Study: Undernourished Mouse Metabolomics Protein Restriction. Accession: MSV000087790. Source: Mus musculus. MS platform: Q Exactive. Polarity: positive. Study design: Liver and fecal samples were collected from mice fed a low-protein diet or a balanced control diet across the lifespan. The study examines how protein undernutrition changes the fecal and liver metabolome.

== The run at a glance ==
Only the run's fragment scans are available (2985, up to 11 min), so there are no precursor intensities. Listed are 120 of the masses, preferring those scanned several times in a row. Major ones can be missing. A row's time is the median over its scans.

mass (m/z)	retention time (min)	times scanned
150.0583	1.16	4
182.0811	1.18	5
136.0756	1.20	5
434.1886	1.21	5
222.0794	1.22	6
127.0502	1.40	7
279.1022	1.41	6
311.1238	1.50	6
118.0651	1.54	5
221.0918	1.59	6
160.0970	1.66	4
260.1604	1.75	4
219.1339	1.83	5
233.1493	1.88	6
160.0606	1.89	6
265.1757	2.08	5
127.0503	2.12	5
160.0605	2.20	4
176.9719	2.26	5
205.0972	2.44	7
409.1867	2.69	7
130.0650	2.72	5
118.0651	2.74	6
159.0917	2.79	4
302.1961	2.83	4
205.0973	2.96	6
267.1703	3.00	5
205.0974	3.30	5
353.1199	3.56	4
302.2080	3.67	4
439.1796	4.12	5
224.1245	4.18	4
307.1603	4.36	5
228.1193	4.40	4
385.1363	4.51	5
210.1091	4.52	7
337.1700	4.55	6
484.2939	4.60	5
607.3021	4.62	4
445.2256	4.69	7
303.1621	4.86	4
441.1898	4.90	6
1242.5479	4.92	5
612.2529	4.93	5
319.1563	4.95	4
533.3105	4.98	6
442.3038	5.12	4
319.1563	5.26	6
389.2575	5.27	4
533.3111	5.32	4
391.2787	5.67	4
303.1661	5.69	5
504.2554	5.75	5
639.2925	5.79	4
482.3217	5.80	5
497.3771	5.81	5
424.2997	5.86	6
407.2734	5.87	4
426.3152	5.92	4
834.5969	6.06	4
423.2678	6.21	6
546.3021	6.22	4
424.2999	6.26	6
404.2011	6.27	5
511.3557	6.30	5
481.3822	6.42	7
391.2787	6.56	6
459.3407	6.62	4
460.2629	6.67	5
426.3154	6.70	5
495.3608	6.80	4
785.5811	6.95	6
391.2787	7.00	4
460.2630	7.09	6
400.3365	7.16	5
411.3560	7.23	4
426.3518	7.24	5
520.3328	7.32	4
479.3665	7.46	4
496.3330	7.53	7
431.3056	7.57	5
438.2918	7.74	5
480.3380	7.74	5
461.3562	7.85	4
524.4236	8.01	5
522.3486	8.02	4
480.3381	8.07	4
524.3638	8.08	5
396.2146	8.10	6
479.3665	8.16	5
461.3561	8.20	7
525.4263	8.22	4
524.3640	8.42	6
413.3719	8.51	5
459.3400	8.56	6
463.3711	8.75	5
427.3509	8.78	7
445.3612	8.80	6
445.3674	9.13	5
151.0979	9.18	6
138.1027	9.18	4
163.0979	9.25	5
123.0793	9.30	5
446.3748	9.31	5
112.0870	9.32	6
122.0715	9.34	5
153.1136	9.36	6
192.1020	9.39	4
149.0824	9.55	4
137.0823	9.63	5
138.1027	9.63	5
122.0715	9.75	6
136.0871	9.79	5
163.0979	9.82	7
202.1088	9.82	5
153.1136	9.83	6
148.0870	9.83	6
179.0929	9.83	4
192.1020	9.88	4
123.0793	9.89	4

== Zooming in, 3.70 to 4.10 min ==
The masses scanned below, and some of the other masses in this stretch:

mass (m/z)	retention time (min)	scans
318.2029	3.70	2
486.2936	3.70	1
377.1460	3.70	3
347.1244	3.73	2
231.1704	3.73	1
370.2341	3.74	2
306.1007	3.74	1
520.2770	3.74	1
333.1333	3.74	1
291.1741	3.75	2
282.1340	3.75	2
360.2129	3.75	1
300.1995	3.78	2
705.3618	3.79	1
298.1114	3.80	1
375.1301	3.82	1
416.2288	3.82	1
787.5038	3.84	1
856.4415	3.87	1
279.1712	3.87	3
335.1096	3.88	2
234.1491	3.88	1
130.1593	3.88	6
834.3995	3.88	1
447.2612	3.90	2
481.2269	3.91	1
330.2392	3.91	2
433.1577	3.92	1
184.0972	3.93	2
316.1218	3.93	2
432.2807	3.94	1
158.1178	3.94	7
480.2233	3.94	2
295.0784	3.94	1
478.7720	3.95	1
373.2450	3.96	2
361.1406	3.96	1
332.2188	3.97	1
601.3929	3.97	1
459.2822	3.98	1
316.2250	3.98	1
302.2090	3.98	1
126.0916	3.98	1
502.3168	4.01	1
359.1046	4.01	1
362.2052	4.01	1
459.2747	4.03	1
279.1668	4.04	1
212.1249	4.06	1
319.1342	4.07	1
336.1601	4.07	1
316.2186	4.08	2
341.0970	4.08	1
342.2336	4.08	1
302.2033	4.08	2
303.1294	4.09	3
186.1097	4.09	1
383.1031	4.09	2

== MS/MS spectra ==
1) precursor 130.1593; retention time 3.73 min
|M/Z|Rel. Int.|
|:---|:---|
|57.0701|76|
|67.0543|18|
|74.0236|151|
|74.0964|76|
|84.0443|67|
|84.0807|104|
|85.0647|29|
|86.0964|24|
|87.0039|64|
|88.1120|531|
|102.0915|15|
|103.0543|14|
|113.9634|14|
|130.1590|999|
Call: Ion formula C8H20N+; adduct and structure open. Class: Organonitrogen compounds.

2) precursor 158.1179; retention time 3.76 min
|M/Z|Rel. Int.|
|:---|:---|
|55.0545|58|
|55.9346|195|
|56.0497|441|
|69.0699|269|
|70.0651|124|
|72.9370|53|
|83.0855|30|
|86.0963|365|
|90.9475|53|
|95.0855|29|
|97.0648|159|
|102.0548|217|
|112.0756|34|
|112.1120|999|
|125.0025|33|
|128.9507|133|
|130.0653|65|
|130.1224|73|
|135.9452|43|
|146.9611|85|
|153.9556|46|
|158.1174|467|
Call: Ion formula C8H16NO2+; adduct and structure open.

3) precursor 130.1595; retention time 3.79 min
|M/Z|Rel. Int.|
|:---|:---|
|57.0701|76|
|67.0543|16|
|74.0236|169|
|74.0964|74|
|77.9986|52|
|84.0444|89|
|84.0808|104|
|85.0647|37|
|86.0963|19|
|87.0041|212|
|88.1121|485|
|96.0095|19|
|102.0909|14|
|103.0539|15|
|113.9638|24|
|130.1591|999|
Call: Ion formula C8H20N+; adduct and structure open. Class: Organonitrogen compounds.

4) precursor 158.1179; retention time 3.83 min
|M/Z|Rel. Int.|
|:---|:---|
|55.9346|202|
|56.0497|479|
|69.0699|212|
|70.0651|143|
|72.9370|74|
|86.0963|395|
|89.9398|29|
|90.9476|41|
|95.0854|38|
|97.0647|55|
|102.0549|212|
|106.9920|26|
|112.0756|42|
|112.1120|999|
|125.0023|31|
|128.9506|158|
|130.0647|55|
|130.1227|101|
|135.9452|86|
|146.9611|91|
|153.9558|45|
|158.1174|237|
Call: Precursor loses CO to 130.1227, CH2O2 to 112.1120, C4H8 to 102.0549. C8H16NO2+; most likely C8H15NO2 as [M+H]+. No structure assigned.
Possible structures for C8H15NO2 [M+H]+ (probability):
- 2-methyl-4-(2-methylpropyl)-1,3-oxazolidin-5-one, CC(C)CC1NC(C)OC1=O, p=8%
- 2-(ethenylamino)-4-methylpentanoic acid, C=CNC(CC(C)C)C(=O)O, p=5%
- not listed, p=87%

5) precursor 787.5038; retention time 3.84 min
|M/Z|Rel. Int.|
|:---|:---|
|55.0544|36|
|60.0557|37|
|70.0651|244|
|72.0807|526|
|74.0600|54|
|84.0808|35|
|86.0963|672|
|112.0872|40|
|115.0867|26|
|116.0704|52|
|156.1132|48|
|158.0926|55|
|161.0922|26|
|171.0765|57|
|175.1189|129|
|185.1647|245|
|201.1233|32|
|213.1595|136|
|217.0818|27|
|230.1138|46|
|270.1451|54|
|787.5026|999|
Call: Small ions: 171.0765 C7H11N2O3+, 86.0963 C5H12N+, 74.0600 C3H8NO+, 72.0807 C4H10N+, 70.0651 C4H8N+. Possible markers: 86.0963 (leucine or isoleucine immonium), 70.0651 (proline immonium). Formula: undetermined. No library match.

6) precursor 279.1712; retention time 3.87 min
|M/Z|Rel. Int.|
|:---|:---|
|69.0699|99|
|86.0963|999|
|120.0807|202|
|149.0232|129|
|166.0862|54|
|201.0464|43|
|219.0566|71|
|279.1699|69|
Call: C15H23N2O3+; most likely C15H22N2O3 as [M+H]+. No structure assigned. Class: Carboxylic acids and derivatives.
Possible structures for C15H22N2O3 [M+H]+ (probability):
- H-Ile-Phe, CCC(C)C(N)C(=O)NC(Cc1ccccc1)C(=O)O, p=17%
- H-Leu-Phe-OH, CC(C)CC(N)C(=O)NC(Cc1ccccc1)C(=O)O, p=6%
- not listed, p=77%

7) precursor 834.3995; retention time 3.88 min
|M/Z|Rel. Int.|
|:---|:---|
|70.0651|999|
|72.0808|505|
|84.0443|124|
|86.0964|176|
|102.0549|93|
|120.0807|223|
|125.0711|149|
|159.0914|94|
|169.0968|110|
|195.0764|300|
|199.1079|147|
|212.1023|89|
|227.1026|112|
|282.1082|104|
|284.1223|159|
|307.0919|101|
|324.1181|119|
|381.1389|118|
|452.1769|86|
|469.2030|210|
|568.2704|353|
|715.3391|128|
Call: Small ions: 125.0711 C6H9N2O+, 120.0807 C8H10N+, 86.0964 C5H12N+, 72.0808 C4H10N+, 70.0651 C4H8N+. Possible markers: 120.0807 (phenylalanine immonium), 86.0964 (leucine or isoleucine immonium), 70.0651 (proline immonium). Formula: undetermined. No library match.

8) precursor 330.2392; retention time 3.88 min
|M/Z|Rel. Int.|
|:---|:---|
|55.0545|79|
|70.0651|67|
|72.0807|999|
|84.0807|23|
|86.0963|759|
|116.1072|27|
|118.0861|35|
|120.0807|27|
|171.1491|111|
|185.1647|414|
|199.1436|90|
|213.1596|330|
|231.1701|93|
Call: [M+H]+ of C16H31N3O4; a weak lead is Val-Val-Ile, CCC(C)C(NC(=O)C(NC(=O)C(N)C(C)C)C(C)C)C(=O)O or something close to it. Class: Polypeptides.
Possible structures for C16H31N3O4 [M+H]+ (probability):
- Val-Val-Ile, CCC(C)C(NC(=O)C(NC(=O)C(N)C(C)C)C(C)C)C(=O)O, p=21%
- Val-Ile-Val, CCC(C)C(NC(=O)C(N)C(C)C)C(=O)NC(C(=O)O)C(C)C, p=13%
- not listed, p=66%

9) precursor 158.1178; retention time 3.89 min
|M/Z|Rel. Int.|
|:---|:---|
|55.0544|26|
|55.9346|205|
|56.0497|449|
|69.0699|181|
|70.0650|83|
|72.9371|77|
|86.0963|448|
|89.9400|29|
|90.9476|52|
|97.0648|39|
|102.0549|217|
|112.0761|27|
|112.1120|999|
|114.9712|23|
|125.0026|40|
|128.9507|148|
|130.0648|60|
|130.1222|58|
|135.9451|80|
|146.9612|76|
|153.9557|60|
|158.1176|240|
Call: Precursor loses CH2O2 to 112.1120, C4H8 to 102.0549. C8H16NO2+; most likely C8H15NO2 as [M+H]+. No structure assigned.
Possible structures for C8H15NO2 [M+H]+ (probability):
- 2-methyl-4-(2-methylpropyl)-1,3-oxazolidin-5-one, CC(C)CC1NC(C)OC1=O, p=8%
- 2-(ethenylamino)-4-methylpentanoic acid, C=CNC(CC(C)C)C(=O)O, p=5%
- not listed, p=87%

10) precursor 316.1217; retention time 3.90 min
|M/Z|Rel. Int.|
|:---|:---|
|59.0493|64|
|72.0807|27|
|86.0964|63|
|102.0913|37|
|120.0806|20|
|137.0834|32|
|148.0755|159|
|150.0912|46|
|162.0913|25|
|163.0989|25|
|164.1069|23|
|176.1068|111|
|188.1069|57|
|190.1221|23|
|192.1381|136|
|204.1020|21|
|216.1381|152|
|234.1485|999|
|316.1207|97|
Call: Small ions: 86.0964 C5H12N+, 59.0493 C3H7O+. Formula candidates: C14H22NO5S+ 0.83. Top candidate: [M+H]+ of C14H21NO5S. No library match.

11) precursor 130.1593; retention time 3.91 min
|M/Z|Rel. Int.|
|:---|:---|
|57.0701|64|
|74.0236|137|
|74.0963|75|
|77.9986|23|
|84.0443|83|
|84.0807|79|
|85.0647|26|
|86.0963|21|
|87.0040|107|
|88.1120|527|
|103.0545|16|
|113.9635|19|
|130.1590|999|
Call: Ion formula C8H20N+; adduct and structure open. Class: Organonitrogen compounds.

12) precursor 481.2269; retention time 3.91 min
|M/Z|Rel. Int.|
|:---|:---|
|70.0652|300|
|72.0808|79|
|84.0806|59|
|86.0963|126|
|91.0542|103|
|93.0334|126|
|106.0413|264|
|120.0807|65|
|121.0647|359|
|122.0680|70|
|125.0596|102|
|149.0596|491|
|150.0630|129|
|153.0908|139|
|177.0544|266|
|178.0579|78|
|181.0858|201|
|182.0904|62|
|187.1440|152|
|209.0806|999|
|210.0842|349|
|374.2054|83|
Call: Ion formula C24H34NO9+; adduct and structure open. What was isolated is the M+1 isotope of that ion.

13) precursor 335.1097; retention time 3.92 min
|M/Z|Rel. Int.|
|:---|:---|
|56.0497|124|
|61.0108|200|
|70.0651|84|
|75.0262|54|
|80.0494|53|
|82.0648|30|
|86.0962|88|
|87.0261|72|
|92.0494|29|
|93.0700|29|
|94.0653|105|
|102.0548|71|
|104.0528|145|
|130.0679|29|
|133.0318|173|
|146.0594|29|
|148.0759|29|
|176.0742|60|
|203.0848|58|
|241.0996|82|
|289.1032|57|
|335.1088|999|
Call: Precursor loses CH2O2 to 289.1032. Ion formula probably C13H23N2O4S2+. Class: Carboxylic acids and derivatives.
Possible structures for C13H22N2O4S2 [M+H]+ (probability):
- CSCCC(N=CCC=NC(CCSC)C(=O)O)C(=O)O (in silico), p=20%
- not listed, p=80%

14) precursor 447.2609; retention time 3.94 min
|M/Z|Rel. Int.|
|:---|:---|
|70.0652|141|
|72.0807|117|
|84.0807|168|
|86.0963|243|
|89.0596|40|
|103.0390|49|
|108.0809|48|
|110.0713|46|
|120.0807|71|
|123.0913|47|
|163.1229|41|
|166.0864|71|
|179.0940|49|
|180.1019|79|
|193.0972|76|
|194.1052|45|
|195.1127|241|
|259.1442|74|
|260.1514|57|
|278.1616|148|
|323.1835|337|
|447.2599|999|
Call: Small ions: 120.0807 C8H10N+, 86.0963 C5H12N+, 84.0807 C5H10N+, 72.0807 C4H10N+, 70.0652 C4H8N+. Possible markers: 120.0807 (phenylalanine immonium), 86.0963 (leucine or isoleucine immonium), 84.0807 (lysine or pipecolate immonium). Formula candidates: C23H35N4O5+ 0.10. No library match.

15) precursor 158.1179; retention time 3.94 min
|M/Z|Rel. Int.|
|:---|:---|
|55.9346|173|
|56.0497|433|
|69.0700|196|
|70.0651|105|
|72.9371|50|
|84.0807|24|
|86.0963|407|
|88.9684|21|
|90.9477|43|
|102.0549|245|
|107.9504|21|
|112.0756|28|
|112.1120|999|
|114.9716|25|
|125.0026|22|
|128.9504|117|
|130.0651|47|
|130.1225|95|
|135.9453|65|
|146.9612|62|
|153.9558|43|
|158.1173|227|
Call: Precursor loses CH2O2 to 112.1120, C4H8 to 102.0549. C8H16NO2+; most likely C8H15NO2 as [M+H]+. No structure assigned.
Possible structures for C8H15NO2 [M+H]+ (probability):
- 2-methyl-4-(2-methylpropyl)-1,3-oxazolidin-5-one, CC(C)CC1NC(C)OC1=O, p=8%
- 2-(ethenylamino)-4-methylpentanoic acid, C=CNC(CC(C)C)C(=O)O, p=5%
- not listed, p=87%

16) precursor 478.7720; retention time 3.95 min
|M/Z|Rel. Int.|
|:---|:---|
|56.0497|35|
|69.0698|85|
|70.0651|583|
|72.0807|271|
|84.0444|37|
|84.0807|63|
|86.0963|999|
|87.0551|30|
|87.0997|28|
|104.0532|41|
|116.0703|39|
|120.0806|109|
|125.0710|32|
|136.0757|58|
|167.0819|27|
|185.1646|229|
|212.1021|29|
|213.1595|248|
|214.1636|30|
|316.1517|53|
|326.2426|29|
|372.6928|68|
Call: Small ions: 120.0806 C8H10N+, 86.0963 C5H12N+, 72.0807 C4H10N+, 70.0651 C4H8N+, 69.0698 C5H9+. Possible markers: 70.0651 (proline immonium). Formula: undetermined. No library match.

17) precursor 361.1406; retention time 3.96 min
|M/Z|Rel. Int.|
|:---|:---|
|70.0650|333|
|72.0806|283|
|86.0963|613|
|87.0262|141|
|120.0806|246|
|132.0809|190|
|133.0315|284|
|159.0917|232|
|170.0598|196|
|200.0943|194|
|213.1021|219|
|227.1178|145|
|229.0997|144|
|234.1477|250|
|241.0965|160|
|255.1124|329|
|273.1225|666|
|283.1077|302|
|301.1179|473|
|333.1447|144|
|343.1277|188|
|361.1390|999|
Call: Precursor loses CO to 333.1447. Small ions: 159.0917 C10H11N2+, 120.0806 C8H10N+, 86.0963 C5H12N+, 72.0806 C4H10N+, 70.0650 C4H8N+. Possible markers: 159.0917 (tryptophan immonium), 120.0806 (phenylalanine immonium), 86.0963 (leucine or isoleucine immonium). Formula candidates: C18H21N2O6+ 0.39. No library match.

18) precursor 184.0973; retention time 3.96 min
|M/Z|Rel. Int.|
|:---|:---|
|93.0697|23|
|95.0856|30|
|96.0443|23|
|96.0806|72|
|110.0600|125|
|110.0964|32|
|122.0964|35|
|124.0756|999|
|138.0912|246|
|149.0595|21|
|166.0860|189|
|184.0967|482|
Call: C9H14NO3+; most likely C9H13NO3 as [M+H]+. No structure assigned.
Possible structures for C9H13NO3 [M+H]+ (probability):
- CC1(C)OC(=O)C2C(=O)NCCC21, p=7%
- O=C(O)CC12CCCN1C(=O)CC2 (in silico), p=4%
- not listed, p=89%

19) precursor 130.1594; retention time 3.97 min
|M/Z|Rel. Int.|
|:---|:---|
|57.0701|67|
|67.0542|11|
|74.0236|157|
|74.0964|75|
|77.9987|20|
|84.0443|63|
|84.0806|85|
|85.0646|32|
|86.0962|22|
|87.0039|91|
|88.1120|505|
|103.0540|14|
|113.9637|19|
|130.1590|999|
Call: Ion formula C8H20N+; adduct and structure open. Class: Organonitrogen compounds.

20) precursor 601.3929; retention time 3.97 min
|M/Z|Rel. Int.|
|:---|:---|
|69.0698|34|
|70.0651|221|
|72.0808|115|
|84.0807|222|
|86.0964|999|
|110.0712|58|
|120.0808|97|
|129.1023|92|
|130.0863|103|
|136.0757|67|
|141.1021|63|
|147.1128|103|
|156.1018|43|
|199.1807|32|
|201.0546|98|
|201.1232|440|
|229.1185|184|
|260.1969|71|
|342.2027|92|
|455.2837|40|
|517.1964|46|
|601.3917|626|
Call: [M+H]+ of C28H52N6O8; a weak lead is CC(C)CC(N)C(=O)NC(CC(C)C)C(=O)NC(CC(=O)O)C(=O)NC(CC(C)C)C(=O)NC(CCCCN)C(=O)O or something close to it.

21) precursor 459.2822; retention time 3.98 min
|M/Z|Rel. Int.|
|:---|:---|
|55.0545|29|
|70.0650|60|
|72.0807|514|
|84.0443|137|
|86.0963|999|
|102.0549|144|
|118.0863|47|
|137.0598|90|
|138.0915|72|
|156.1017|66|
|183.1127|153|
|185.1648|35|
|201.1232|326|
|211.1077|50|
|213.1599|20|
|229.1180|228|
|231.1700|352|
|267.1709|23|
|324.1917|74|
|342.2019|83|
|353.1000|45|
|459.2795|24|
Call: C21H39N4O7+; most likely C21H38N4O7 as [M+H]+. No structure assigned. Class: Polypeptides.
Possible structures for C21H38N4O7 [M+H]+ (probability):
- CC(C)CC(NC(=O)C(NC(=O)C(N)CCC(=O)O)C(C)C)C(=O)NC(C(=O)O)C(C)C (in silico), p=16%
- not listed, p=84%

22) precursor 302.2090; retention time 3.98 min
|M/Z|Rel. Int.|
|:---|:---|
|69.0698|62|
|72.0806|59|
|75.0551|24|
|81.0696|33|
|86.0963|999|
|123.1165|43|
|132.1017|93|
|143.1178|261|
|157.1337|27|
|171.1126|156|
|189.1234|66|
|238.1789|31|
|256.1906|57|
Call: C14H28N3O4+; most likely C14H27N3O4 as [M+H]+. No structure assigned.
Possible structures for C14H27N3O4 [M+H]+ (probability):
- Gly-Ile-Ile, CCC(C)C(NC(=O)C(NC(=O)CN)C(C)CC)C(=O)O, p=17%
- Gly-Leu-Ile, CCC(C)C(NC(=O)C(CC(C)C)NC(=O)CN)C(=O)O, p=5%
- Gly-Ile-Leu, CCC(C)C(NC(=O)CN)C(=O)NC(CC(C)C)C(=O)O, p=4%
- not listed, p=74%

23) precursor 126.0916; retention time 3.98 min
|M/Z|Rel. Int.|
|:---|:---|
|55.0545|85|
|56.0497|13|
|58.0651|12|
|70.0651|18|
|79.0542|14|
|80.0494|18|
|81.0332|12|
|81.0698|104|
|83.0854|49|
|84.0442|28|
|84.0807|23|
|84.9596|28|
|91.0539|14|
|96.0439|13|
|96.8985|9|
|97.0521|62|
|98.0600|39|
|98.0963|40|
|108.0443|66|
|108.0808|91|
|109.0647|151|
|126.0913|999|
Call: Ion formula C7H12NO+; adduct and structure open.

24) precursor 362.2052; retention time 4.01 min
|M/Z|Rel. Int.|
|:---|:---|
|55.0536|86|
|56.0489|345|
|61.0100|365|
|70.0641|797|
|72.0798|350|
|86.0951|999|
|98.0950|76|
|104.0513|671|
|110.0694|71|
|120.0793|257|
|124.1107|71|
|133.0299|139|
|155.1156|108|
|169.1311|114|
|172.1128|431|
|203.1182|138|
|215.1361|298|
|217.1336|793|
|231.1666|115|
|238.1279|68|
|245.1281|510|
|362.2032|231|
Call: Small ions: 56.0489 C3H6N+, 55.0536 C4H7+. Formula: undetermined. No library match.

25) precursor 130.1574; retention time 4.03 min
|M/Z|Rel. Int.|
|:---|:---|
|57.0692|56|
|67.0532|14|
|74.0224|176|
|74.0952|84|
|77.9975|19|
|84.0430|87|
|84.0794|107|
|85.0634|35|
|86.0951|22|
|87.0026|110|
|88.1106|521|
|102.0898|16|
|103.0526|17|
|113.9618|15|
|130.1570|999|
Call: Precursor loses C3H6 to 88.1106, C4H8 to 74.0952. Small ions: 57.0692 C4H9+. Formula: undetermined. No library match.

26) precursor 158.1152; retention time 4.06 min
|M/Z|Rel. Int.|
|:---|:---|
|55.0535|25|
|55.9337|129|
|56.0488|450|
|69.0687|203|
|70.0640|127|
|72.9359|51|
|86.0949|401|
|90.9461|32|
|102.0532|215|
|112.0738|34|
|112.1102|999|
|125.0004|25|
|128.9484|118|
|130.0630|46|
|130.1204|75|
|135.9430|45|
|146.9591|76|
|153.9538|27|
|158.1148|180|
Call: Precursor loses CH2O2 to 112.1102, C4H8 to 102.0532. Small ions: 56.0488 C3H6N+. Formula: undetermined. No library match.

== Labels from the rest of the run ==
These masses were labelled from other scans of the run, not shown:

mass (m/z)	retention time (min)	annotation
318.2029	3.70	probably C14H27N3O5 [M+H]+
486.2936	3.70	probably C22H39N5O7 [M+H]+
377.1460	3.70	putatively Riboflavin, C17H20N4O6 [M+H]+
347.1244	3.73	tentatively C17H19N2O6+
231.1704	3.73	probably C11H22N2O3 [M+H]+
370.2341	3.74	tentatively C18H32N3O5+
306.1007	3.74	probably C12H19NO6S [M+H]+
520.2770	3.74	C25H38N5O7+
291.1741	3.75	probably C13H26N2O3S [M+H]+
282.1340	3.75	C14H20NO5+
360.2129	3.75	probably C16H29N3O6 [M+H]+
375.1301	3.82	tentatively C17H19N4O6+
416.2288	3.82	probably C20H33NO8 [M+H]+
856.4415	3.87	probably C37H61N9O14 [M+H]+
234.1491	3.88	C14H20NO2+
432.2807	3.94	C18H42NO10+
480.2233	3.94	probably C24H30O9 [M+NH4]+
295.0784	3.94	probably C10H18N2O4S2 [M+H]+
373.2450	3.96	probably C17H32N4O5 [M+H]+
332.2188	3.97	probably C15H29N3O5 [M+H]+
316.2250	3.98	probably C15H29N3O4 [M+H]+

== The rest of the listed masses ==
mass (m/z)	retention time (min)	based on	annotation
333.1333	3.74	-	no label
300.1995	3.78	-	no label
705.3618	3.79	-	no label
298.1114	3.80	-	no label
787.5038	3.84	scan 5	no label
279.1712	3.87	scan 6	probably C15H22N2O3 [M+H]+
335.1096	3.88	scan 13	tentatively C13H23N2O4S2+
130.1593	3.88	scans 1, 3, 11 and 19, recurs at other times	C8H20N+ (perhaps background, or a peak's tail)
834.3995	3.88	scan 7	no label
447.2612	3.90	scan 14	no label
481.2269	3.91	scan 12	perhaps an isotope peak of C24H34NO9+
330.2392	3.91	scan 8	tentatively Val-Val-Ile or an isomer, C16H31N3O4 [M+H]+
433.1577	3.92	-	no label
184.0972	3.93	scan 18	probably C9H13NO3 [M+H]+
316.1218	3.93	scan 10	no label
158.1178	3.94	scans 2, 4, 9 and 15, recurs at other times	probably C8H15NO2 [M+H]+ (perhaps background, or a peak's tail)
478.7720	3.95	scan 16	no label
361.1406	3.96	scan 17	no label
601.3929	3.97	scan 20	tentatively CC(C)CC(N)C(=O)NC(CC(C)C)C(=O)NC(CC(=O)O)C(=O)NC(CC(C)C)C(=O)NC(CCCCN)C(=O)O or an isomer, C28H52N6O8 [M+H]+
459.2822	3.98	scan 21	probably C21H38N4O7 [M+H]+
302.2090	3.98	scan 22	probably C14H27N3O4 [M+H]+
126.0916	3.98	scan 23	C7H12NO+
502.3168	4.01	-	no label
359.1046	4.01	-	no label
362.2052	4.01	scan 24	no label
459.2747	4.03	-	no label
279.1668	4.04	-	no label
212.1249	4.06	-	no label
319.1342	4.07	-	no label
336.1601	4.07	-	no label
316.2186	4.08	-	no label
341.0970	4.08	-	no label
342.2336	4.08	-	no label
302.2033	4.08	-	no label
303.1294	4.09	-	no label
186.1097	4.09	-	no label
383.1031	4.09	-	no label